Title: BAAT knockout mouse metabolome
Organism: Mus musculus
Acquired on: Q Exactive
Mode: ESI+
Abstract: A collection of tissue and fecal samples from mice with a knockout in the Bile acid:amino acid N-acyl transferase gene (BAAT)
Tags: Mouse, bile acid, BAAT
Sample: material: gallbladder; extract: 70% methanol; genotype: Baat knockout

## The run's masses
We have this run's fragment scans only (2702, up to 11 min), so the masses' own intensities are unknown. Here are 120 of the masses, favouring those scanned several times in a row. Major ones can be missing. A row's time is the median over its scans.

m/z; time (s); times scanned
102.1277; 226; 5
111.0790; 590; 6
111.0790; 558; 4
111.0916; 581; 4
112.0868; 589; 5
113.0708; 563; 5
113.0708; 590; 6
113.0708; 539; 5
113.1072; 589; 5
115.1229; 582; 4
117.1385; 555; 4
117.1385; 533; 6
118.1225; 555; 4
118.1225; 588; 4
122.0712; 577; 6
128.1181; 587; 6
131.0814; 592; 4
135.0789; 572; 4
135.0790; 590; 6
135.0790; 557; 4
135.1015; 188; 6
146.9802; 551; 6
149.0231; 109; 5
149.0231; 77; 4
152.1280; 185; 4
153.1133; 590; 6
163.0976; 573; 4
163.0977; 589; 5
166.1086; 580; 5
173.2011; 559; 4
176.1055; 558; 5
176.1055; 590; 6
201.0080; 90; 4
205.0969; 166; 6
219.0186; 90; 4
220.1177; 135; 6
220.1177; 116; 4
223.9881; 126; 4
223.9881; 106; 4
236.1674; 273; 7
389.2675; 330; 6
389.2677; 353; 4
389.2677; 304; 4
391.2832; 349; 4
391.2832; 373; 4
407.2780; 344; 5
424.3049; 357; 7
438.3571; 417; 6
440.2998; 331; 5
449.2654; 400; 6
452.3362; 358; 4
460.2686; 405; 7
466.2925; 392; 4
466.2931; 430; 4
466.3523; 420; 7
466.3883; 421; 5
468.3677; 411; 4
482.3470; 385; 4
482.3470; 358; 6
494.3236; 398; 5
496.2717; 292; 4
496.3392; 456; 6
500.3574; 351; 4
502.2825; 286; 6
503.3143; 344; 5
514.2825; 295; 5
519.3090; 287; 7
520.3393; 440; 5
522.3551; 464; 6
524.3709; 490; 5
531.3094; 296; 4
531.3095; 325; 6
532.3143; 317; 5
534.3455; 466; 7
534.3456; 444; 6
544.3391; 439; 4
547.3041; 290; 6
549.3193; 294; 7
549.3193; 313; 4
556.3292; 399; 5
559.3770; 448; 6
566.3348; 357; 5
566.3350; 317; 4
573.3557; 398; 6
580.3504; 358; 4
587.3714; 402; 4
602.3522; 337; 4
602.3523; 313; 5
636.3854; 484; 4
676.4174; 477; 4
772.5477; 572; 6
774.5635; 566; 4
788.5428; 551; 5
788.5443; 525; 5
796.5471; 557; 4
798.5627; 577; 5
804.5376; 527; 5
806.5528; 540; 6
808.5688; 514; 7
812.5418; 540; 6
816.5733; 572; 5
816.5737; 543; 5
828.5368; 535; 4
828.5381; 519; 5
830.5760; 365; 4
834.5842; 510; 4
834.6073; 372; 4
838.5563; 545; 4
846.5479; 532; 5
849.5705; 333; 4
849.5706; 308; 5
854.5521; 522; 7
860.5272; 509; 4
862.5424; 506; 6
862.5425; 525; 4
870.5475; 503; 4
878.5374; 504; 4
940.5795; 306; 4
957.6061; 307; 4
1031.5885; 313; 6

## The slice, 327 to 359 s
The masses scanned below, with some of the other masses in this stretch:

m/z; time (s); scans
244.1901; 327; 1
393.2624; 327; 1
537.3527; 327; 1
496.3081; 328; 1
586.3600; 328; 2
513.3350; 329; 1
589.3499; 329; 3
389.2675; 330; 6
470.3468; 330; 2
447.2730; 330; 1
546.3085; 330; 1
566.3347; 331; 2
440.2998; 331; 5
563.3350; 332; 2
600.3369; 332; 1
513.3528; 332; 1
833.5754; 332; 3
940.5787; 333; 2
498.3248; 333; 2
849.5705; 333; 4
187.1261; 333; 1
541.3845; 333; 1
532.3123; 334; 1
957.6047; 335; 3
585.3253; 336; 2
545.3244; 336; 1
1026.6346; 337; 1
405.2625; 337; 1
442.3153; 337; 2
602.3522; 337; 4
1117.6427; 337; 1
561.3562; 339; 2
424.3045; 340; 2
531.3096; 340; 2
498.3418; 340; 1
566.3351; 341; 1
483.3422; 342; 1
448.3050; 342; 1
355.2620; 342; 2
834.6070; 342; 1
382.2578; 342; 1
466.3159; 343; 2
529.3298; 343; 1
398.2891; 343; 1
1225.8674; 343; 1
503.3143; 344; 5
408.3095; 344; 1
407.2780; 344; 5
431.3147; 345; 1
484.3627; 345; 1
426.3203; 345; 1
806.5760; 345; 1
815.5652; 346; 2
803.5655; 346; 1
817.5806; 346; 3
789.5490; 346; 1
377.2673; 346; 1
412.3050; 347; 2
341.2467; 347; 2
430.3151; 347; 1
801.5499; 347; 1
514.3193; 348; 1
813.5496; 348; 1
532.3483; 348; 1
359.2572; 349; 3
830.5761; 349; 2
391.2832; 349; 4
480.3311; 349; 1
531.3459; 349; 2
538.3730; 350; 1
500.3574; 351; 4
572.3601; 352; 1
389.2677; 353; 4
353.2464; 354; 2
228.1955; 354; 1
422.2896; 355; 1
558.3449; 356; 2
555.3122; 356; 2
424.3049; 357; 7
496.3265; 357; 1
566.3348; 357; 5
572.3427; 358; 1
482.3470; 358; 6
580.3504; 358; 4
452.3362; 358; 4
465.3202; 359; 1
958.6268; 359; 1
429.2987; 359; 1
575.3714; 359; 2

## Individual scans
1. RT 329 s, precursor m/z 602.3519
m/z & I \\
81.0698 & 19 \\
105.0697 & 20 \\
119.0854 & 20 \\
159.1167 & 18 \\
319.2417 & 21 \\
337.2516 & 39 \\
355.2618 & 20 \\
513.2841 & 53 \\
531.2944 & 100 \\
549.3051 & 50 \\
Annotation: Tentatively choloyl-24-O-(beta-glucuronate), CC(CCC(=O)OC1OC(C(=O)O)C(O)C(O)C1O)C1CCC2C3C(O)CC4CC(O)CCC4(C)C3CC(O)C12C or a related isomer (C30H48O11, [M+NH4]+). Class: Steroids and steroid derivatives.
Structure candidates for C30H48O11 [M+NH4]+, most likely first:
choloyl-24-O-(beta-glucuronate), CC(CCC(=O)OC1OC(C(=O)O)C(O)C(O)C1O)C1CCC2C3C(O)CC4CC(O)CCC4(C)C3CC(O)C12C 0.16
Cholic acid glucuronide, CC(CCC(=O)O)C1CCC2C3C(O)CC4CC(OC5OC(C(=O)O)C(O)C(O)C5O)CCC4(C)C3CC(O)C12C 0.05
something else 0.79
Annotated peaks:
m/z 549.3051 C30H45O9+ (loss of 2 H2O + NH3)
m/z 531.2944 C30H43O8+
m/z 513.2841 C30H41O7+
m/z 319.2417 C24H31+
m/z 159.1167 C12H15+
m/z 119.0854 C9H11+
m/z 105.0697 C8H9+
m/z 81.0698 C6H9+

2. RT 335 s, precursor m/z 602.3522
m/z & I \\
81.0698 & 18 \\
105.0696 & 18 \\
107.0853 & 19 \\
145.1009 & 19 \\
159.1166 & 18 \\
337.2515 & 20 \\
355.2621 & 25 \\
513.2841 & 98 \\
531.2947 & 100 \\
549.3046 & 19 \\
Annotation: Tentatively choloyl-24-O-(beta-glucuronate), CC(CCC(=O)OC1OC(C(=O)O)C(O)C(O)C1O)C1CCC2C3C(O)CC4CC(O)CCC4(C)C3CC(O)C12C or a related isomer (C30H48O11, [M+NH4]+). Class: Steroids and steroid derivatives.
Structure candidates for C30H48O11 [M+NH4]+, most likely first:
choloyl-24-O-(beta-glucuronate), CC(CCC(=O)OC1OC(C(=O)O)C(O)C(O)C1O)C1CCC2C3C(O)CC4CC(O)CCC4(C)C3CC(O)C12C 0.16
Cholic acid glucuronide, CC(CCC(=O)O)C1CCC2C3C(O)CC4CC(OC5OC(C(=O)O)C(O)C(O)C5O)CCC4(C)C3CC(O)C12C 0.05
something else 0.79
Annotated peaks:
m/z 549.3046 C30H45O9+ (loss of 2 H2O + NH3)
m/z 531.2947 C30H43O8+
m/z 513.2841 C30H41O7+
m/z 159.1166 C12H15+
m/z 145.1009 C11H13+
m/z 107.0853 C8H11+
m/z 105.0696 C8H9+
m/z 81.0698 C6H9+

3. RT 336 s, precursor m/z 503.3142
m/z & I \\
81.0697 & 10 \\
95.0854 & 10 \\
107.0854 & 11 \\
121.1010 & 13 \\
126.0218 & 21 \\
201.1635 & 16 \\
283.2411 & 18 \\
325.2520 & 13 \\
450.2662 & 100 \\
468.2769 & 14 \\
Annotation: Tentatively CC(CC(=O)NCCS(=O)(=O)O)C1CCC2C3C(O)CC4CC(O)CCC4(C)C3CCC12C (C25H43NO6S, [M+NH4]+).
Structure candidates for C25H43NO6S [M+NH4]+, most likely first:
CC(CC(=O)NCCS(=O)(=O)O)C1CCC2C3C(O)CC4CC(O)CCC4(C)C3CCC12C 0.61
CC(CC(=O)NCCS(=O)(=O)O)C1CCC2C1C(C)CC1C2C(O)CC2CC(O)CCC21C 0.08
something else 0.31
Annotated peaks:
m/z 468.2769 C25H42NO5S+ (loss of H2O + NH3)
m/z 450.2662 C25H40NO4S+ (loss of 2 H2O + NH3)
m/z 325.2520 C23H33O+
m/z 201.1635 C15H21+
m/z 126.0218 C2H8NO3S+
m/z 121.1010 C9H13+
m/z 107.0854 C8H11+
m/z 95.0854 C7H11+
m/z 81.0697 C6H9+

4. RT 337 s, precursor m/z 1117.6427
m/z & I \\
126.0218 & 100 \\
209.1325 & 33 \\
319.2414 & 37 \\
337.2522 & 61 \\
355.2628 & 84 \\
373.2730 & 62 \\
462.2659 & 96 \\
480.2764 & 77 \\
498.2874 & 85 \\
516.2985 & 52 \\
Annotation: Formula: undetermined. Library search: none.

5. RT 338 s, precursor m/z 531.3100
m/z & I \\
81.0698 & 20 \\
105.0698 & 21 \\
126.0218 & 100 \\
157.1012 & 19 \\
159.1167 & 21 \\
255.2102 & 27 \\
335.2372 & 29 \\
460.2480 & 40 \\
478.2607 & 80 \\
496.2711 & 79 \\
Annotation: Level 3: related to the [M+NH4]+ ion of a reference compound, CC(CCC(=O)O)C1CCC2C3C(O)CC4CC(NCCS(=O)(=O)O)CCC4(C)C3CCC12C, with +O -H2 (+13.9793 Da). Ion C26H47N2O7S+, neutral C26H43NO7S. The link is tentative.
Annotated peaks:
m/z 496.2711 C26H42NO6S+ (loss of H2O + NH3)
m/z 478.2607 C26H40NO5S+ (loss of 2 H2O + NH3)
m/z 460.2480 C23H40O7S+•
m/z 159.1167 C12H15+
m/z 126.0218 C2H8NO3S+
m/z 105.0698 C8H9+
m/z 81.0698 C6H9+

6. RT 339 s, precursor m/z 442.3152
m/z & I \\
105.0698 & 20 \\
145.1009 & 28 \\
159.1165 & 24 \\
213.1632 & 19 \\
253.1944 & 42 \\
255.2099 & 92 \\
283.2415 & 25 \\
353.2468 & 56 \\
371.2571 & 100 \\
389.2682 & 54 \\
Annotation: C24H44NO6+; most likely C24H40O6 as [M+NH4]+. No structure assigned.
Structure candidates for C24H40O6 [M+NH4]+, most likely first:
1b,3a,7b-Trihydroxy-5b-cholanoic acid, CC12CCC3C(C(O)CC4CC(O)CC(O)C43C)C1CCC2C(O)CCCC(=O)O 0.05
CC(CC(O)C(=O)O)C1CC(O)C2C3C(O)CC4CC(O)CCC4(C)C3CCC12C 0.04
CC(C(O)CC(=O)O)C1CCC2C3C(O)CC4CC(O)CCC4(C)C3CC(O)C12C 0.03
something else 0.88
Annotated peaks:
m/z 389.2682 C24H37O4+ (loss of 2 H2O + NH3)
m/z 371.2571 C24H35O3+
m/z 353.2468 C24H33O2+
m/z 283.2415 C21H31+
m/z 213.1632 C16H21+
m/z 159.1165 C12H15+
m/z 145.1009 C11H13+
m/z 105.0698 C8H9+

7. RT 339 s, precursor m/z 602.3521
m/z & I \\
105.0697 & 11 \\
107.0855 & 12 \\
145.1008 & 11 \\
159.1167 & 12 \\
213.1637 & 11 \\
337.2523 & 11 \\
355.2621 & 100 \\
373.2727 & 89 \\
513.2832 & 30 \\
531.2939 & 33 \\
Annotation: The ion is C30H52NO11+. Class: Steroids and steroid derivatives.
Annotated peaks:
m/z 531.2939 C30H43O8+
m/z 513.2832 C30H41O7+
m/z 373.2727 C24H37O3+
m/z 213.1637 C16H21+
m/z 159.1167 C12H15+
m/z 145.1008 C11H13+
m/z 107.0855 C8H11+
m/z 105.0697 C8H9+

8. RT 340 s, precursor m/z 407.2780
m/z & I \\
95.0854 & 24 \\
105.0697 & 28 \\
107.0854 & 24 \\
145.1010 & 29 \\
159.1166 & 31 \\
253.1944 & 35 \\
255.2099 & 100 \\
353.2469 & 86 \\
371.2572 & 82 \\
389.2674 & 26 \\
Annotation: The ion is C24H39O5+.
Annotated peaks:
m/z 389.2674 C24H37O4+ (loss of H2O)
m/z 371.2572 C24H35O3+ (loss of 2 H2O)
m/z 353.2469 C24H33O2+ (loss of 3 H2O)
m/z 255.2099 C19H27+
m/z 159.1166 C12H15+
m/z 145.1010 C11H13+
m/z 107.0854 C8H11+
m/z 105.0697 C8H9+
m/z 95.0854 C7H11+

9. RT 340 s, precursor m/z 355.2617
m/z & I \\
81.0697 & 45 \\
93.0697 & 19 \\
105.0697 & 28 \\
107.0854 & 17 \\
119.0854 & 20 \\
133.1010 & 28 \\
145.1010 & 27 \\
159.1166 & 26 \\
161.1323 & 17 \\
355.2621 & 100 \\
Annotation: The ion is C24H35O2+. May be an in-source fragment.
Annotated peaks:
m/z 355.2621 C24H35O2+ precursor
m/z 161.1323 C12H17+
m/z 159.1166 C12H15+
m/z 145.1010 C11H13+
m/z 133.1010 C10H13+
m/z 119.0854 C9H11+
m/z 107.0854 C8H11+
m/z 105.0697 C8H9+
m/z 93.0697 C7H9+
m/z 81.0697 C6H9+

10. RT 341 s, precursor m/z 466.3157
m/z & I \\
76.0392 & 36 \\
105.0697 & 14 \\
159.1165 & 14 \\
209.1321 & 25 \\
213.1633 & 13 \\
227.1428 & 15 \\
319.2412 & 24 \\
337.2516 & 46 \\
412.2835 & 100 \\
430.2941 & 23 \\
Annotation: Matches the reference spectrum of glycocholic acid. Formula C26H43NO6, ion [M+H]+, structure CC(CCC(=O)NCC(=O)O)C1CCC2C3C(O)CC4CC(O)CCC4(C)C3CC(O)C12C.
Annotated peaks:
m/z 430.2941 C26H40NO4+ (loss of 2 H2O)
m/z 412.2835 C26H38NO3+ (loss of 3 H2O)
m/z 337.2516 C24H33O+
m/z 319.2412 C24H31+
m/z 227.1428 C16H19O+
m/z 213.1633 C16H21+
m/z 209.1321 C16H17+
m/z 159.1165 C12H15+
m/z 105.0697 C8H9+
m/z 76.0392 C2H6NO2+

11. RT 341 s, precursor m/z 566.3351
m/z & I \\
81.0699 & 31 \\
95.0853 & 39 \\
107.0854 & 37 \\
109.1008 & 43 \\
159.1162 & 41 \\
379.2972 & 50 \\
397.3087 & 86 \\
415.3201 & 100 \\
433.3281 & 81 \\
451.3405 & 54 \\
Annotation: C27H52NO9S+; most likely C27H48O9S as [M+NH4]+. No structure assigned. Class: Steroids and steroid derivatives.
Structure candidates for C27H48O9S [M+NH4]+, most likely first:
5beta-scymnol sulfate, CC(CCC(O)C(CO)COS(=O)(=O)O)C1CCC2C3C(O)CC4CC(O)CCC4(C)C3CC(O)C12C 0.47
CC(CO)C(CCC(C)C1CCC2C3C(O)CC4CC(O)C(O)CC4(C)C3CC(O)C12C)OS(=O)(=O)O 0.06
something else 0.47
Annotated peaks:
m/z 159.1162 C12H15+
m/z 109.1008 C8H13+
m/z 107.0854 C8H11+
m/z 95.0853 C7H11+
m/z 81.0699 C6H9+

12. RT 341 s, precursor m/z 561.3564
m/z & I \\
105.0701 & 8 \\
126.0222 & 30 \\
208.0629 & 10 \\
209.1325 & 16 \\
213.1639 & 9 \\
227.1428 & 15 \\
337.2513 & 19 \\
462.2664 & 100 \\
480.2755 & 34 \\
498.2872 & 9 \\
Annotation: C28H53N2O7S+; most likely C28H49NO7S as [M+NH4]+. No structure assigned. Class: Steroids and steroid derivatives.
Structure candidates for C28H49NO7S [M+NH4]+, most likely first:
CCOC1CCC2(C)C(C1)CC(O)C1C2CC(O)C2(C)C(C(C)CCC(=O)NCCS(=O)(=O)O)CCC12 (in silico) 0.07
CCOC1CC2CC(O)CCC2(C)C2CC(O)C3(C)C(C(C)CCC(=O)NCCS(=O)(=O)O)CCC3C12 (in silico) 0.06
something else 0.87
Annotated peaks:
m/z 498.2872 C26H44NO6S+
m/z 480.2755 C26H42NO5S+
m/z 462.2664 C26H40NO4S+
m/z 337.2513 C16H37N2O3S+
m/z 227.1428 C16H19O+
m/z 213.1639 C16H21+
m/z 126.0222 C2H8NO3S+
m/z 105.0701 C8H9+

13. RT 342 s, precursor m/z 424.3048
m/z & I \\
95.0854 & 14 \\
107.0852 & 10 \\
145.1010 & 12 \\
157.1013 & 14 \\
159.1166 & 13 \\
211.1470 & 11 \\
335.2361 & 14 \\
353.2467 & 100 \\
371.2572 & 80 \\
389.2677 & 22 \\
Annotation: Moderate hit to 3-Dehydrocholic acid, OC1CC2C(C(O)CC3CC(=O)CCC32C)C2CCC(C(C)CCC(=O)O)C12C; C24H38O5 as [M+NH4]+. The formula is firmer than the structure.
Annotated peaks:
m/z 371.2572 C24H35O3+ (loss of 2 H2O + NH3)
m/z 353.2467 C24H33O2+
m/z 335.2361 C24H31O+
m/z 211.1470 C16H19+
m/z 159.1166 C12H15+
m/z 157.1013 C12H13+
m/z 145.1010 C11H13+
m/z 107.0852 C8H11+
m/z 95.0854 C7H11+

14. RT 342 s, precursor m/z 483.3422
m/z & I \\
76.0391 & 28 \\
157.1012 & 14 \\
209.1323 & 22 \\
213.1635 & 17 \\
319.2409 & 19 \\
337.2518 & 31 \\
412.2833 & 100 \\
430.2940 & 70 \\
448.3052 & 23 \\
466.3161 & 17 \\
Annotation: Appears at about the same time as scan 10, and the two masses fit one molecule, C26H43NO6, as [M+H]+ there and [M+NH4]+ here. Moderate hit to glycocholic acid, CC(CCC(=O)NCC(=O)O)C1CCC2C3C(O)CC4CC(O)CCC4(C)C3CC(O)C12C; C26H43NO6 as [M+NH4]+. The formula is firmer than the structure.
Annotated peaks:
m/z 412.2833 C26H38NO3+
m/z 337.2518 C24H33O+
m/z 319.2409 C24H31+
m/z 213.1635 C16H21+
m/z 209.1323 C16H17+
m/z 157.1012 C12H13+
m/z 76.0391 C2H6NO2+

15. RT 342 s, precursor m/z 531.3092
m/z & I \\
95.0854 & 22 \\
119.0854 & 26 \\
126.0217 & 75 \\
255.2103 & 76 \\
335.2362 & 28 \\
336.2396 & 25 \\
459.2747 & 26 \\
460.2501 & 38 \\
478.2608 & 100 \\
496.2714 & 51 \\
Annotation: C26H47N2O7S+; most likely C26H43NO7S as [M+NH4]+. No structure assigned.
Annotated peaks:
m/z 496.2714 C26H42NO6S+ (loss of H2O + NH3)
m/z 478.2608 C26H40NO5S+ (loss of 2 H2O + NH3)
m/z 460.2501 C26H38NO4S+
m/z 459.2747 C24H43O6S+ (loss of C2H4N2O)
m/z 336.2396 C19H32N2O3+•
m/z 255.2103 C19H27+
m/z 126.0217 C2H8NO3S+
m/z 119.0854 C9H11+
m/z 95.0854 C7H11+

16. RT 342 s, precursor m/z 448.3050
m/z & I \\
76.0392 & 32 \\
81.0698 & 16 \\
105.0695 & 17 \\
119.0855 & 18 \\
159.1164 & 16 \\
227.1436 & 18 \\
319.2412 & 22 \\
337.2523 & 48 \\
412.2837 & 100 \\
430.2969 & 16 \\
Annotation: Comes out with scan 10, and together they fit one molecule, C26H43NO6, as [M+H]+ there and [M+H-H2O]+ here. That would make the ion C26H42NO5+.
Annotated peaks:
m/z 412.2837 C26H38NO3+ (loss of 2 H2O)
m/z 337.2523 C24H33O+
m/z 319.2412 C24H31+
m/z 227.1436 C16H19O+
m/z 159.1164 C12H15+
m/z 119.0855 C9H11+
m/z 105.0695 C8H9+
m/z 81.0698 C6H9+
m/z 76.0392 C2H6NO2+

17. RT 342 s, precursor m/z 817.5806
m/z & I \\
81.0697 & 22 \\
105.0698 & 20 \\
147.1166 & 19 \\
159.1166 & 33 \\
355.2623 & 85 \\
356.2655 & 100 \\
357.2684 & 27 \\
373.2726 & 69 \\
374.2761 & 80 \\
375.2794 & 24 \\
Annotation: The ion is C48H81O10+.
Annotated peaks:
m/z 373.2726 C24H37O3+
m/z 355.2623 C24H35O2+
m/z 159.1166 C12H15+
m/z 147.1166 C11H15+
m/z 105.0698 C8H9+
m/z 81.0697 C6H9+

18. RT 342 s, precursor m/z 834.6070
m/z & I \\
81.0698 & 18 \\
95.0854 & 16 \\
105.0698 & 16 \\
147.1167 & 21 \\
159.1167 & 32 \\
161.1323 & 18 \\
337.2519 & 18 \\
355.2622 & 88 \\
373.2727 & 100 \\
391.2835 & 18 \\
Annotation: Tentatively cholic acid, CC(CCC(=O)O)C1CCC2C3C(O)CC4CC(O)CCC4(C)C3CC(O)C12C (C24H40O5, [2M+NH4]+). This ion alone may not settle the call.
Annotated peaks:
m/z 391.2835 C24H39O4+
m/z 373.2727 C24H37O3+
m/z 355.2622 C24H35O2+
m/z 337.2519 C24H33O+
m/z 161.1323 C12H17+
m/z 159.1167 C12H15+
m/z 147.1167 C11H15+
m/z 105.0698 C8H9+
m/z 95.0854 C7H11+
m/z 81.0698 C6H9+

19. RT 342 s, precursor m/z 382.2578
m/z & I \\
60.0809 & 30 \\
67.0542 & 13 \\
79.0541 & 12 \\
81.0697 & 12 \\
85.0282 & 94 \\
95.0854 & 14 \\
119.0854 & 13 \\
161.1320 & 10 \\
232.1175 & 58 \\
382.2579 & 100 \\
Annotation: Fragments are those of a acylcarnitine. Mass fits CAR 14:3;O, C21H35NO5, as [M+H]+.
Annotated peaks:
m/z 382.2579 C21H36NO5+ precursor
m/z 232.1175 C10H18NO5+
m/z 161.1320 C12H17+
m/z 119.0854 C9H11+
m/z 95.0854 C7H11+
m/z 85.0282 C4H5O2+
m/z 81.0697 C6H9+
m/z 79.0541 C6H7+
m/z 67.0542 C5H7+
m/z 60.0809 C3H10N+

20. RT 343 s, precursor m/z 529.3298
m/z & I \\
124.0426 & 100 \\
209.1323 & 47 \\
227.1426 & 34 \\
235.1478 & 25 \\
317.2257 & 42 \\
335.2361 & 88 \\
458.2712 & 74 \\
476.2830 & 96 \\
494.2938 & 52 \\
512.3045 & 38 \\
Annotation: Level 3: related to the [M+NH4]+ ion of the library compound, CC(CCC(=O)NCCS(=O)(=O)O)C1CCC2C3C(O)CC4CC(=O)CCC4(C)C3CC(O)C12C, with +CH2 -O (-1.9793 Da). Ion C27H49N2O6S+, neutral C27H45NO6S. The formula is firmer than the structure.
Annotated peaks:
m/z 227.1426 C16H19O+
m/z 124.0426 C3H10NO2S+

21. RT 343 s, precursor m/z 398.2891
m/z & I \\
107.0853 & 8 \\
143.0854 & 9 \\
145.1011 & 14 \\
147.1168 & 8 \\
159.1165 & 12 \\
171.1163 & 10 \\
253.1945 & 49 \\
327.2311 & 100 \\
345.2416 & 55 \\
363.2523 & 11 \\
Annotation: The ion is C22H40NO5+. Class: Steroids and steroid derivatives.
Annotated peaks:
m/z 363.2523 C22H35O4+ (loss of H2O + NH3)
m/z 345.2416 C22H33O3+ (loss of 2 H2O + NH3)
m/z 327.2311 C22H31O2+
m/z 253.1945 C19H25+
m/z 171.1163 C13H15+
m/z 159.1165 C12H15+
m/z 147.1168 C11H15+
m/z 145.1011 C11H13+
m/z 143.0854 C11H11+
m/z 107.0853 C8H11+

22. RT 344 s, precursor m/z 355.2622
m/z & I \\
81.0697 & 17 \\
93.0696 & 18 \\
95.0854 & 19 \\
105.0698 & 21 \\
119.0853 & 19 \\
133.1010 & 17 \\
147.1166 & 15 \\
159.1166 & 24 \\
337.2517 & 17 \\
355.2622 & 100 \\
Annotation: The ion is C24H35O2+. Class: Steroids and steroid derivatives. May be an in-source fragment.
Annotated peaks:
m/z 355.2622 C24H35O2+ precursor
m/z 337.2517 C24H33O+ (loss of H2O)
m/z 159.1166 C12H15+
m/z 147.1166 C11H15+
m/z 133.1010 C10H13+
m/z 119.0853 C9H11+
m/z 105.0698 C8H9+
m/z 95.0854 C7H11+
m/z 93.0696 C7H9+
m/z 81.0697 C6H9+

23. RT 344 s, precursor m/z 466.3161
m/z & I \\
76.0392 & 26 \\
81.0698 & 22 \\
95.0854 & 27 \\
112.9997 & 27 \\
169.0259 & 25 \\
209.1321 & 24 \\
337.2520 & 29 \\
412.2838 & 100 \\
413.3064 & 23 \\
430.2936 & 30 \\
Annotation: [M+H]+ of C26H43NO6. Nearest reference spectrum glycocholic acid, CC(CCC(=O)NCC(=O)O)C1CCC2C3C(O)CC4CC(O)CCC4(C)C3CC(O)C12C; the fit is partial, so an isomer is as likely.
Annotated peaks:
m/z 430.2936 C26H40NO4+ (loss of 2 H2O)
m/z 412.2838 C26H38NO3+ (loss of 3 H2O)
m/z 337.2520 C24H33O+
m/z 209.1321 C16H17+
m/z 95.0854 C7H11+
m/z 81.0698 C6H9+
m/z 76.0392 C2H6NO2+

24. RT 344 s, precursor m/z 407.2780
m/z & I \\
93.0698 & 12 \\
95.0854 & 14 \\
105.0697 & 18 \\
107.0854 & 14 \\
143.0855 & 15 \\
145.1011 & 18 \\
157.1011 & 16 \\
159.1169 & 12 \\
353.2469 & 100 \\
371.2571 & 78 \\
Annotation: Appears at about the same time as scan 13, and the two masses fit one molecule, C24H38O5, as [M+NH4]+ there and [M+H]+ here. The ion is then C24H39O5+.
Annotated peaks:
m/z 371.2571 C24H35O3+ (loss of 2 H2O)
m/z 353.2469 C24H33O2+ (loss of 3 H2O)
m/z 159.1169 C12H15+
m/z 157.1011 C12H13+
m/z 145.1011 C11H13+
m/z 143.0855 C11H11+
m/z 107.0854 C8H11+
m/z 105.0697 C8H9+
m/z 95.0854 C7H11+
m/z 93.0698 C7H9+

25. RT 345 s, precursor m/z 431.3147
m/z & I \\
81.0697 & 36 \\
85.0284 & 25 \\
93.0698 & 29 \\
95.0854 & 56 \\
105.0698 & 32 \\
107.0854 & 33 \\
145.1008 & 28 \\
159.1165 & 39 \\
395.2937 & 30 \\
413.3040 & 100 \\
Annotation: The ion is C27H43O4+.
Annotated peaks:
m/z 413.3040 C27H41O3+ (loss of H2O)
m/z 395.2937 C27H39O2+ (loss of 2 H2O)
m/z 159.1165 C12H15+
m/z 145.1008 C11H13+
m/z 107.0854 C8H11+
m/z 105.0698 C8H9+
m/z 95.0854 C7H11+
m/z 93.0698 C7H9+
m/z 85.0284 C4H5O2+
m/z 81.0697 C6H9+

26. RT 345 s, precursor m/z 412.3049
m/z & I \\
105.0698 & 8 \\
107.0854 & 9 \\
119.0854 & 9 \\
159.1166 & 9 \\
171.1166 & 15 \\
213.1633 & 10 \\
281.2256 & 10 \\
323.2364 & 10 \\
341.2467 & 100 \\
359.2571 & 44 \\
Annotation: The ion is C23H42NO5+.
Annotated peaks:
m/z 359.2571 C23H35O3+ (loss of 2 H2O + NH3)
m/z 341.2467 C23H33O2+
m/z 323.2364 C23H31O+
m/z 281.2256 C21H29+
m/z 213.1633 C16H21+
m/z 171.1166 C13H15+
m/z 159.1166 C12H15+
m/z 119.0854 C9H11+
m/z 107.0854 C8H11+
m/z 105.0698 C8H9+

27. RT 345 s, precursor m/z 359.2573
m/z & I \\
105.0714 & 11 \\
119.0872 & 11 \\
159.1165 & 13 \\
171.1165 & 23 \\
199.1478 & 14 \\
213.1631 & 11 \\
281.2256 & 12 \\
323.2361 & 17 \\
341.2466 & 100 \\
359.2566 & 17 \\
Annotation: The ion is C23H35O3+. Class: Steroids and steroid derivatives. May be an in-source fragment.
Annotated peaks:
m/z 359.2566 C23H35O3+ precursor
m/z 341.2466 C23H33O2+ (loss of H2O)
m/z 323.2361 C23H31O+ (loss of 2 H2O)
m/z 281.2256 C21H29+ (loss of C2H6O3)
m/z 213.1631 C16H21+
m/z 199.1478 C15H19+
m/z 171.1165 C13H15+
m/z 159.1165 C12H15+

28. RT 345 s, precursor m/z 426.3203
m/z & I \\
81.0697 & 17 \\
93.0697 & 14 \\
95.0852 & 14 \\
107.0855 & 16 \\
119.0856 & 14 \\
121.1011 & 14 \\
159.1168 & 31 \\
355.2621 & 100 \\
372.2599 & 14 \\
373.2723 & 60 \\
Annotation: Level 2: cholic acid | C24H40O5 | [M+NH4]+ | CC(CCC(=O)O)C1CCC2C3C(O)CC4CC(O)CCC4(C)C3CC(O)C12C.
Annotated peaks:
m/z 373.2723 C24H37O3+ (loss of 2 H2O + NH3)
m/z 355.2621 C24H35O2+
m/z 159.1168 C12H15+
m/z 121.1011 C9H13+
m/z 119.0856 C9H11+
m/z 107.0855 C8H11+
m/z 95.0852 C7H11+
m/z 93.0697 C7H9+
m/z 81.0697 C6H9+

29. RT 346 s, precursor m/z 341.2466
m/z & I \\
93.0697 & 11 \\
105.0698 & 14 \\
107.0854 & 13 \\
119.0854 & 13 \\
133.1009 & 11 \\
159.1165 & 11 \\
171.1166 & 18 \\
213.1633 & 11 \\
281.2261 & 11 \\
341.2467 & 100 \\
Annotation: The ion is C23H33O2+. Class: Steroids and steroid derivatives.
Annotated peaks:
m/z 341.2467 C23H33O2+ precursor
m/z 281.2261 C21H29+ (loss of C2H4O2)
m/z 213.1633 C16H21+
m/z 171.1166 C13H15+
m/z 159.1165 C12H15+
m/z 133.1009 C10H13+
m/z 119.0854 C9H11+
m/z 107.0854 C8H11+
m/z 105.0698 C8H9+
m/z 93.0697 C7H9+

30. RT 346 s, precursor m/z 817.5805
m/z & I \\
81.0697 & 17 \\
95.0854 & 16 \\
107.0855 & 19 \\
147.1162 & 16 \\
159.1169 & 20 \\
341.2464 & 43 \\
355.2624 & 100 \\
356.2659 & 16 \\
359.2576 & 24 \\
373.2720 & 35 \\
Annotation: Appears at about the same time as scan 18, and the two masses fit one molecule, C24H40O5, as [2M+NH4]+ there and [2M+H]+ here. The ion is then C48H81O10+.
Annotated peaks:
m/z 373.2720 C24H37O3+
m/z 359.2576 C23H35O3+
m/z 355.2624 C24H35O2+
m/z 341.2464 C23H33O2+
m/z 159.1169 C12H15+
m/z 147.1162 C11H15+
m/z 107.0855 C8H11+
m/z 95.0854 C7H11+
m/z 81.0697 C6H9+

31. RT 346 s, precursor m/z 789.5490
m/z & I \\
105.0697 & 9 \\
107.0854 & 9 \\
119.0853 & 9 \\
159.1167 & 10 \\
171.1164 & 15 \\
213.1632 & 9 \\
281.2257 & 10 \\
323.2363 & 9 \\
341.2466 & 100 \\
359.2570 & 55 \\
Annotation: The ion is C46H77O10+.
Annotated peaks:
m/z 359.2570 C23H35O3+
m/z 341.2466 C23H33O2+
m/z 323.2363 C23H31O+
m/z 281.2257 C21H29+
m/z 213.1632 C16H21+
m/z 171.1164 C13H15+
m/z 159.1167 C12H15+
m/z 119.0853 C9H11+
m/z 107.0854 C8H11+
m/z 105.0697 C8H9+

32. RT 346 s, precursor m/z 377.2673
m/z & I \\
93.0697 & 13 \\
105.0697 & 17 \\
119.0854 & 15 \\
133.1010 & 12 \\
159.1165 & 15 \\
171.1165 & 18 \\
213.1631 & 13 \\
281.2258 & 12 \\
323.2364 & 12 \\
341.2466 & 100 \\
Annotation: The ion is C23H37O4+. Class: Steroids and steroid derivatives.
Annotated peaks:
m/z 341.2466 C23H33O2+ (loss of 2 H2O)
m/z 323.2364 C23H31O+ (loss of 3 H2O)
m/z 281.2258 C21H29+
m/z 213.1631 C16H21+
m/z 171.1165 C13H15+
m/z 159.1165 C12H15+
m/z 133.1010 C10H13+
m/z 119.0854 C9H11+
m/z 105.0697 C8H9+
m/z 93.0697 C7H9+

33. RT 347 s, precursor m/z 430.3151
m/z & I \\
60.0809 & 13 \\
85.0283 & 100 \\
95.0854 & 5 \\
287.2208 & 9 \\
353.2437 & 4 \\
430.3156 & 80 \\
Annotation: acylcarnitine; CAR 16:1;O2; C23H43NO6; [M+H]+.
Annotated peaks:
m/z 430.3156 C23H44NO6+ precursor
m/z 287.2208 C16H31O4+
m/z 95.0854 C7H11+
m/z 85.0283 C4H5O2+
m/z 60.0809 C3H10N+

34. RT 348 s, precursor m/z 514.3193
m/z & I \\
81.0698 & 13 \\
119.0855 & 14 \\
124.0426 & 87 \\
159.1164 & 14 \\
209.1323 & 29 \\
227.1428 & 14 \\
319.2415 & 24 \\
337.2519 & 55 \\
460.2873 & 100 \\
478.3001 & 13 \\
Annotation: C27H48NO6S+; most likely C27H47NO6S as [M+H]+. No structure assigned.
Structure candidates for C27H47NO6S [M+H]+, most likely first:
CC(CCC(=O)NCCS(C)(=O)=O)C1CCC2C3C(O)CC4CC(O)CCC4(C)C3CC(O)C12C 0.45
CC(CCC(=O)NCCS(C)(=O)=O)C1CCC2C3C(O)C(O)C4CC(O)CCC4(C)C3CCC12C (in silico) 0.04
something else 0.51
Annotated peaks:
m/z 460.2873 C27H42NO3S+ (loss of 3 H2O)
m/z 337.2519 C24H33O+
m/z 319.2415 C24H31+
m/z 227.1428 C16H19O+
m/z 209.1323 C16H17+
m/z 159.1164 C12H15+
m/z 124.0426 C3H10NO2S+
m/z 119.0855 C9H11+
m/z 81.0698 C6H9+

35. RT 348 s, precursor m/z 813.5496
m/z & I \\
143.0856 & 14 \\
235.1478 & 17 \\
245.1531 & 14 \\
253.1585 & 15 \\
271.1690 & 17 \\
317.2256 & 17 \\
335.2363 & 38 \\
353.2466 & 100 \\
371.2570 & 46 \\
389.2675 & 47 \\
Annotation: The ion is C48H77O10+.
Annotated peaks:
m/z 389.2675 C24H37O4+
m/z 371.2570 C24H35O3+
m/z 353.2466 C24H33O2+
m/z 335.2363 C24H31O+
m/z 317.2256 C24H29+
m/z 271.1690 C18H23O2+
m/z 253.1585 C18H21O+
m/z 245.1531 C16H21O2+
m/z 235.1478 C18H19+
m/z 143.0856 C11H11+

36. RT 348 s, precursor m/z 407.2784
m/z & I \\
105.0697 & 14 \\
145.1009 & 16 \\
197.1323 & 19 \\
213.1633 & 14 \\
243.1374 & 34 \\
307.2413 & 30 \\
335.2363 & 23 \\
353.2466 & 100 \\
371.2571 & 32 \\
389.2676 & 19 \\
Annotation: Comes out with scan 13, and together they fit one molecule, C24H38O5, as [M+NH4]+ there and [M+H]+ here. Going by this scan only: 3-alpha-7-beta-12-keto, C24H38O5, [M+H]+, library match (level 2). SMILES CC(CCC(=O)O)C1CCC2C3C(O)CC4CC(O)CCC4(C)C3CC(=O)C12C.
Annotated peaks:
m/z 389.2676 C24H37O4+ (loss of H2O)
m/z 371.2571 C24H35O3+ (loss of 2 H2O)
m/z 353.2466 C24H33O2+ (loss of 3 H2O)
m/z 335.2363 C24H31O+
m/z 307.2413 C23H31+
m/z 213.1633 C16H21+
m/z 197.1323 C15H17+
m/z 145.1009 C11H13+
m/z 105.0697 C8H9+

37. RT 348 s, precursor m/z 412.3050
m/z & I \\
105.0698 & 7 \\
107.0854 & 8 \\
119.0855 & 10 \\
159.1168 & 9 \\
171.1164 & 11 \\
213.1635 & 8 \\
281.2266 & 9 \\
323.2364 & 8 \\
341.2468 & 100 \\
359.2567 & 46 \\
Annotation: The ion is C23H42NO5+.
Annotated peaks:
m/z 359.2567 C23H35O3+ (loss of 2 H2O + NH3)
m/z 341.2468 C23H33O2+
m/z 323.2364 C23H31O+
m/z 281.2266 C21H29+
m/z 213.1635 C16H21+
m/z 171.1164 C13H15+
m/z 159.1168 C12H15+
m/z 119.0855 C9H11+
m/z 107.0854 C8H11+
m/z 105.0698 C8H9+

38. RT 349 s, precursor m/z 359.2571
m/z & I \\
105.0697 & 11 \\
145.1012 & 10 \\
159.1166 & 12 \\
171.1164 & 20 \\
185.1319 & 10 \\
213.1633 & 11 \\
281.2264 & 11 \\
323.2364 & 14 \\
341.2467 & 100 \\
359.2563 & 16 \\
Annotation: The ion is C23H35O3+. May be an in-source fragment.
Annotated peaks:
m/z 359.2563 C23H35O3+ precursor
m/z 341.2467 C23H33O2+ (loss of H2O)
m/z 323.2364 C23H31O+ (loss of 2 H2O)
m/z 281.2264 C21H29+ (loss of C2H6O3)
m/z 213.1633 C16H21+
m/z 185.1319 C14H17+
m/z 171.1164 C13H15+
m/z 159.1166 C12H15+
m/z 145.1012 C11H13+
m/z 105.0697 C8H9+

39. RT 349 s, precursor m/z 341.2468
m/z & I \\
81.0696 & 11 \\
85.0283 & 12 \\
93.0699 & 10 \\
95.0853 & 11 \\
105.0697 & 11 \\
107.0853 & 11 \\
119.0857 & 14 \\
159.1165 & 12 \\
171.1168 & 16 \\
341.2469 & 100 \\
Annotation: The ion is C23H33O2+. Class: Steroids and steroid derivatives.
Annotated peaks:
m/z 341.2469 C23H33O2+ precursor
m/z 171.1168 C13H15+
m/z 159.1165 C12H15+
m/z 119.0857 C9H11+
m/z 107.0853 C8H11+
m/z 105.0697 C8H9+
m/z 95.0853 C7H11+
m/z 93.0699 C7H9+
m/z 85.0283 C4H5O2+
m/z 81.0696 C6H9+

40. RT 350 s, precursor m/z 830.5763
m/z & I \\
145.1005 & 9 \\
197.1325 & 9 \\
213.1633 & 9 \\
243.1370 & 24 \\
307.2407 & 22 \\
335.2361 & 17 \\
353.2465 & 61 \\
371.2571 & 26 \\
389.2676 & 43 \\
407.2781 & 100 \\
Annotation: Elutes with scan 36, and together they fit one molecule, C24H38O5, as [M+H]+ there and [2M+NH4]+ here. [2M+NH4]+ of C24H38O5, probably 3-alpha-7-beta-12-keto, CC(CCC(=O)O)C1CCC2C3C(O)CC4CC(O)CCC4(C)C3CC(=O)C12C. This ion alone may not settle the call.
Annotated peaks:
m/z 407.2781 C24H39O5+
m/z 389.2676 C24H37O4+
m/z 371.2571 C24H35O3+
m/z 353.2465 C24H33O2+
m/z 335.2361 C24H31O+
m/z 307.2407 C23H31+
m/z 243.1370 C16H19O2+
m/z 213.1633 C16H21+
m/z 197.1325 C15H17+
m/z 145.1005 C11H13+

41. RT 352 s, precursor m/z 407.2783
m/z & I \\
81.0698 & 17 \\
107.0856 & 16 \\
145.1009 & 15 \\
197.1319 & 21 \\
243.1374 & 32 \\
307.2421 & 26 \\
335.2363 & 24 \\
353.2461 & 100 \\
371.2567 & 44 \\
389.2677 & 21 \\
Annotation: Elutes with scan 13, and the two masses fit one molecule, C24H38O5, as [M+NH4]+ there and [M+H]+ here. From this scan alone: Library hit: 3-alpha-7-beta-12-keto; C24H38O5; [M+H]+; C1(C(C)CCC(=O)O)CCC2C3C(O)CC4CC(O)CCC4(C)C3CC(=O)C12C.
Annotated peaks:
m/z 389.2677 C24H37O4+ (loss of H2O)
m/z 371.2567 C24H35O3+ (loss of 2 H2O)
m/z 353.2461 C24H33O2+ (loss of 3 H2O)
m/z 335.2363 C24H31O+
m/z 307.2421 C23H31+
m/z 197.1319 C15H17+
m/z 145.1009 C11H13+
m/z 107.0856 C8H11+
m/z 81.0698 C6H9+

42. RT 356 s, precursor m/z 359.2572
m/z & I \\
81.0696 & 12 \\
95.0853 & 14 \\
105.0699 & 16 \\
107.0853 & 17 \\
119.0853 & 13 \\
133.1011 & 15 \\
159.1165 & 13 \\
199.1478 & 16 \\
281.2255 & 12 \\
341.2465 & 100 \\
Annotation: The ion is C23H35O3+. May be an in-source fragment.
Annotated peaks:
m/z 341.2465 C23H33O2+ (loss of H2O)
m/z 281.2255 C21H29+ (loss of C2H6O3)
m/z 199.1478 C15H19+
m/z 159.1165 C12H15+
m/z 133.1011 C10H13+
m/z 119.0853 C9H11+
m/z 107.0853 C8H11+
m/z 105.0699 C8H9+
m/z 95.0853 C7H11+
m/z 81.0696 C6H9+

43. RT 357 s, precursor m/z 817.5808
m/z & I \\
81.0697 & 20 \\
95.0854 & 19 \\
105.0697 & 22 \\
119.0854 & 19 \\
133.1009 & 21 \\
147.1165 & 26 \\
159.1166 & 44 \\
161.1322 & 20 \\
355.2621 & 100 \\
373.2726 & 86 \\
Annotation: This mass peaks at the same time as that of scan 18, and the two masses fit one molecule, C24H40O5, as [2M+NH4]+ there and [2M+H]+ here. So this ion is probably C48H81O10+.
Annotated peaks:
m/z 373.2726 C24H37O3+
m/z 355.2621 C24H35O2+
m/z 161.1322 C12H17+
m/z 159.1166 C12H15+
m/z 147.1165 C11H15+
m/z 133.1009 C10H13+
m/z 119.0854 C9H11+
m/z 105.0697 C8H9+
m/z 95.0854 C7H11+
m/z 81.0697 C6H9+

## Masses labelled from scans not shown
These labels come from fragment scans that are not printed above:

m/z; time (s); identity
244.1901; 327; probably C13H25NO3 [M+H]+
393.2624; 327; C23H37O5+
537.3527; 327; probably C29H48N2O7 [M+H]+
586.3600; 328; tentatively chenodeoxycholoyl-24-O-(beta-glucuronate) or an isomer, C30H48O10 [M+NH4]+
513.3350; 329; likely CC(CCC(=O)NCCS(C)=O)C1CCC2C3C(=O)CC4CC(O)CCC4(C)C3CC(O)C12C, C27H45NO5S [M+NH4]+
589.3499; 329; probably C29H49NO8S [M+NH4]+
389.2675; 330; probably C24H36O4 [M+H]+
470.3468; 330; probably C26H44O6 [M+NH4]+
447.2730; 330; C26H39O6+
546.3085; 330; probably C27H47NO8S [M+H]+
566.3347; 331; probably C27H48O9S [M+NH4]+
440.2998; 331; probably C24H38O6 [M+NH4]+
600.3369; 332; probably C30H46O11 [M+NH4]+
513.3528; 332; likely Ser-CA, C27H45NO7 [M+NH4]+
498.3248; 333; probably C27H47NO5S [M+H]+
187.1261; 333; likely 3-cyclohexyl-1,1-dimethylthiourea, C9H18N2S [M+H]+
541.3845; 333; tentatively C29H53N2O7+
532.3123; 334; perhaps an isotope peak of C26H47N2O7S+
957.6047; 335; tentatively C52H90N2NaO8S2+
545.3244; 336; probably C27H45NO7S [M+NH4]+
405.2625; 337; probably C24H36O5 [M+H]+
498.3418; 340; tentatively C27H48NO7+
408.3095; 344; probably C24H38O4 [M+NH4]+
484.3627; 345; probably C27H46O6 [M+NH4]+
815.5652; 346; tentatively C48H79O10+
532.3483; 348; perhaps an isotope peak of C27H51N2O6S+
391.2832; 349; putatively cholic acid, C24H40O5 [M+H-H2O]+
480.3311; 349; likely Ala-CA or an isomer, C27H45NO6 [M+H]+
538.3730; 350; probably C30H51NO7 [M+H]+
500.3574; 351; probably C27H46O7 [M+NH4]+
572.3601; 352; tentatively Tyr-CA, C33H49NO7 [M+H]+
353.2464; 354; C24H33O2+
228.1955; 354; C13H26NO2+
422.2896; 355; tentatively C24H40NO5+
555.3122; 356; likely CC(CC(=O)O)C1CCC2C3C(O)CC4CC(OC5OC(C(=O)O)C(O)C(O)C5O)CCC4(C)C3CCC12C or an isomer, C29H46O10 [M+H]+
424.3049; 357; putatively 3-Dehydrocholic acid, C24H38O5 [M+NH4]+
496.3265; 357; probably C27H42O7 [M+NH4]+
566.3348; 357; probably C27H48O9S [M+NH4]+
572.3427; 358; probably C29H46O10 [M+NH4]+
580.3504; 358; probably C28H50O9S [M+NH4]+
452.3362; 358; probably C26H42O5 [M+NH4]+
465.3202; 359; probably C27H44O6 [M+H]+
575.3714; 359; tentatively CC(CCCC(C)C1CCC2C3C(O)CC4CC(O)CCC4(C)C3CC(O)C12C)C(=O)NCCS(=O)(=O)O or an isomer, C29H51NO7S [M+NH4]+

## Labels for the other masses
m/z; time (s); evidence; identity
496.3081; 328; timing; probably [M+H]+ of the molecule that gives 513.3350 (C27H45NO5S)
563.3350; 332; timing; probably [M+NH4]+ of the molecule that gives 546.3085 (C27H47NO8S)
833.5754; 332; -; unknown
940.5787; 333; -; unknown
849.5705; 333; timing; probably [2M+H]+ of the molecule that gives 442.3153 (C24H40O6)
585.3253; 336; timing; probably [M+H]+ of the molecule that gives 602.3522 (tentatively choloyl-24-O-(beta-glucuronate) or an isomer)
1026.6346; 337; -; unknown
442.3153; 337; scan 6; probably C24H40O6 [M+NH4]+
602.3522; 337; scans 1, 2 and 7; tentatively choloyl-24-O-(beta-glucuronate) or an isomer, C30H48O11 [M+NH4]+
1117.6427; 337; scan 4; unknown
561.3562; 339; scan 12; probably C28H49NO7S [M+NH4]+
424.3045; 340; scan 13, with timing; tentatively 3-Dehydrocholic acid or an isomer, C24H38O5 [M+NH4]+, though it may just be [M+NH4]+ of the molecule that gives 407.2780 (putatively 3-alpha-7-beta-12-keto)
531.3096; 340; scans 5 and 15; probably C26H43NO7S [M+NH4]+
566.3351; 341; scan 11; probably C27H48O9S [M+NH4]+
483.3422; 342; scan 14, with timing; probably [M+NH4]+ of the molecule that gives 466.3159 (putatively glycocholic acid)
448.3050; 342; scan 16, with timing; probably [M+H-H2O]+ of the molecule that gives 466.3159 (putatively glycocholic acid)
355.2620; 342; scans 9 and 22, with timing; probably [M+H-2H2O]+ of the molecule that gives 408.3095 (C24H38O4)
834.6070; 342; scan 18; tentatively cholic acid, C24H40O5 [2M+NH4]+
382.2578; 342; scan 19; CAR 14:3;O, C21H35NO5 [M+H]+
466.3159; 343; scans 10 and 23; putatively glycocholic acid, C26H43NO6 [M+H]+
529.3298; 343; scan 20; probably C27H45NO6S [M+NH4]+
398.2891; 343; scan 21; C22H40NO5+
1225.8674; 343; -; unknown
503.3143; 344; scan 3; tentatively CC(CC(=O)NCCS(=O)(=O)O)C1CCC2C3C(O)CC4CC(O)CCC4(C)C3CCC12C, C25H43NO6S [M+NH4]+
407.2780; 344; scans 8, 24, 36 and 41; putatively 3-alpha-7-beta-12-keto, C24H38O5 [M+H]+
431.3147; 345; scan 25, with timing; probably [M+H-2H2O]+ of the molecule that gives 484.3627 (C27H46O6)
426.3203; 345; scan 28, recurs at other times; putatively cholic acid, C24H40O5 [M+NH4]+ (perhaps background, or a peak's tail)
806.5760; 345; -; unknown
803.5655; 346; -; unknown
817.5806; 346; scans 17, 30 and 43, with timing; probably [2M+H]+ of the molecule that gives 391.2832 (putatively cholic acid)
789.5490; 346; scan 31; C46H77O10+
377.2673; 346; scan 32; C23H37O4+
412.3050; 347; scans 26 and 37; C23H42NO5+
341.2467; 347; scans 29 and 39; C23H33O2+
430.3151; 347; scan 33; CAR 16:1;O2, C23H43NO6 [M+H]+
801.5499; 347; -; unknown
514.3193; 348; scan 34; probably C27H47NO6S [M+H]+
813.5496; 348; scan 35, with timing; probably [2M+H]+ of the molecule that gives 407.2780 (putatively 3-alpha-7-beta-12-keto)
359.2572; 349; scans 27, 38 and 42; C23H35O3+
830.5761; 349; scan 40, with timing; probably [2M+NH4]+ of the molecule that gives 407.2780 (putatively 3-alpha-7-beta-12-keto)
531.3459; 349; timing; probably [M+NH4]+ of the molecule that gives 514.3193 (C27H47NO6S)
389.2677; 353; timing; probably [M+H-H2O]+ of the molecule that gives 424.3049 (putatively 3-Dehydrocholic acid)
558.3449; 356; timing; probably [M+H]+ of the molecule that gives 575.3714 (C29H51NO7S)
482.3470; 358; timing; probably [M+NH4]+ of the molecule that gives 465.3202 (C27H44O6)
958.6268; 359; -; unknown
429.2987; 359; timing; probably [M+H-2H2O]+ of the molecule that gives 465.3202 (C27H44O6)

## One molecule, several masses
- At 329 s, 2 masses probably come from one molecule, likely CC(CCC(=O)NCCS(C)=O)C1CCC2C3C(=O)CC4CC(O)CCC4(C)C3CC(O)C12C (C27H45NO5S): 513.3350 [M+NH4]+ and 496.3081 [M+H]+.
- At 330 s, 2 masses probably come from one molecule, C27H47NO8S: 546.3085 [M+H]+ and 563.3350 [M+NH4]+.
- At 337 s, 2 masses probably come from one molecule, C24H40O6: 442.3153 [M+NH4]+ and 849.5705 [2M+H]+.
- At 337 s, 2 masses probably come from one molecule, tentatively choloyl-24-O-(beta-glucuronate) or an isomer (C30H48O11): 602.3522 [M+NH4]+ and 585.3253 [M+H]+.
- At 343 s, 3 masses probably come from one molecule, putatively glycocholic acid (C26H43NO6): 466.3159 [M+H]+, 483.3422 [M+NH4]+ and 448.3050 [M+H-H2O]+.
- At 344 s, 2 masses probably come from one molecule, C24H38O4: 408.3095 [M+NH4]+ and 355.2620 [M+H-2H2O]+.
- At 344 s, 3 masses probably come from one molecule, putatively 3-alpha-7-beta-12-keto (C24H38O5): 407.2780 [M+H]+, 813.5496 [2M+H]+ and 830.5761 [2M+NH4]+.
- At 345 s, 2 masses probably come from one molecule, C27H46O6: 484.3627 [M+NH4]+ and 431.3147 [M+H-2H2O]+.
- At 348 s, 2 masses probably come from one molecule, C27H47NO6S: 514.3193 [M+H]+ and 531.3459 [M+NH4]+.
- At 349 s, 2 masses probably come from one molecule, putatively cholic acid (C24H40O5): 391.2832 [M+H-H2O]+ and 817.5806 [2M+H]+.
- At 357 s, 2 masses probably come from one molecule, putatively 3-Dehydrocholic acid (C24H38O5): 424.3049 [M+NH4]+ and 389.2677 [M+H-H2O]+.
- At 359 s, 3 masses probably come from one molecule, C27H44O6: 465.3202 [M+H]+, 482.3470 [M+NH4]+ and 429.2987 [M+H-2H2O]+.
- At 359 s, 2 masses probably come from one molecule, tentatively CC(CCCC(C)C1CCC2C3C(O)CC4CC(O)CCC4(C)C3CC(O)C12C)C(=O)NCCS(=O)(=O)O or an isomer (C29H51NO7S): 575.3714 [M+NH4]+ and 558.3449 [M+H]+.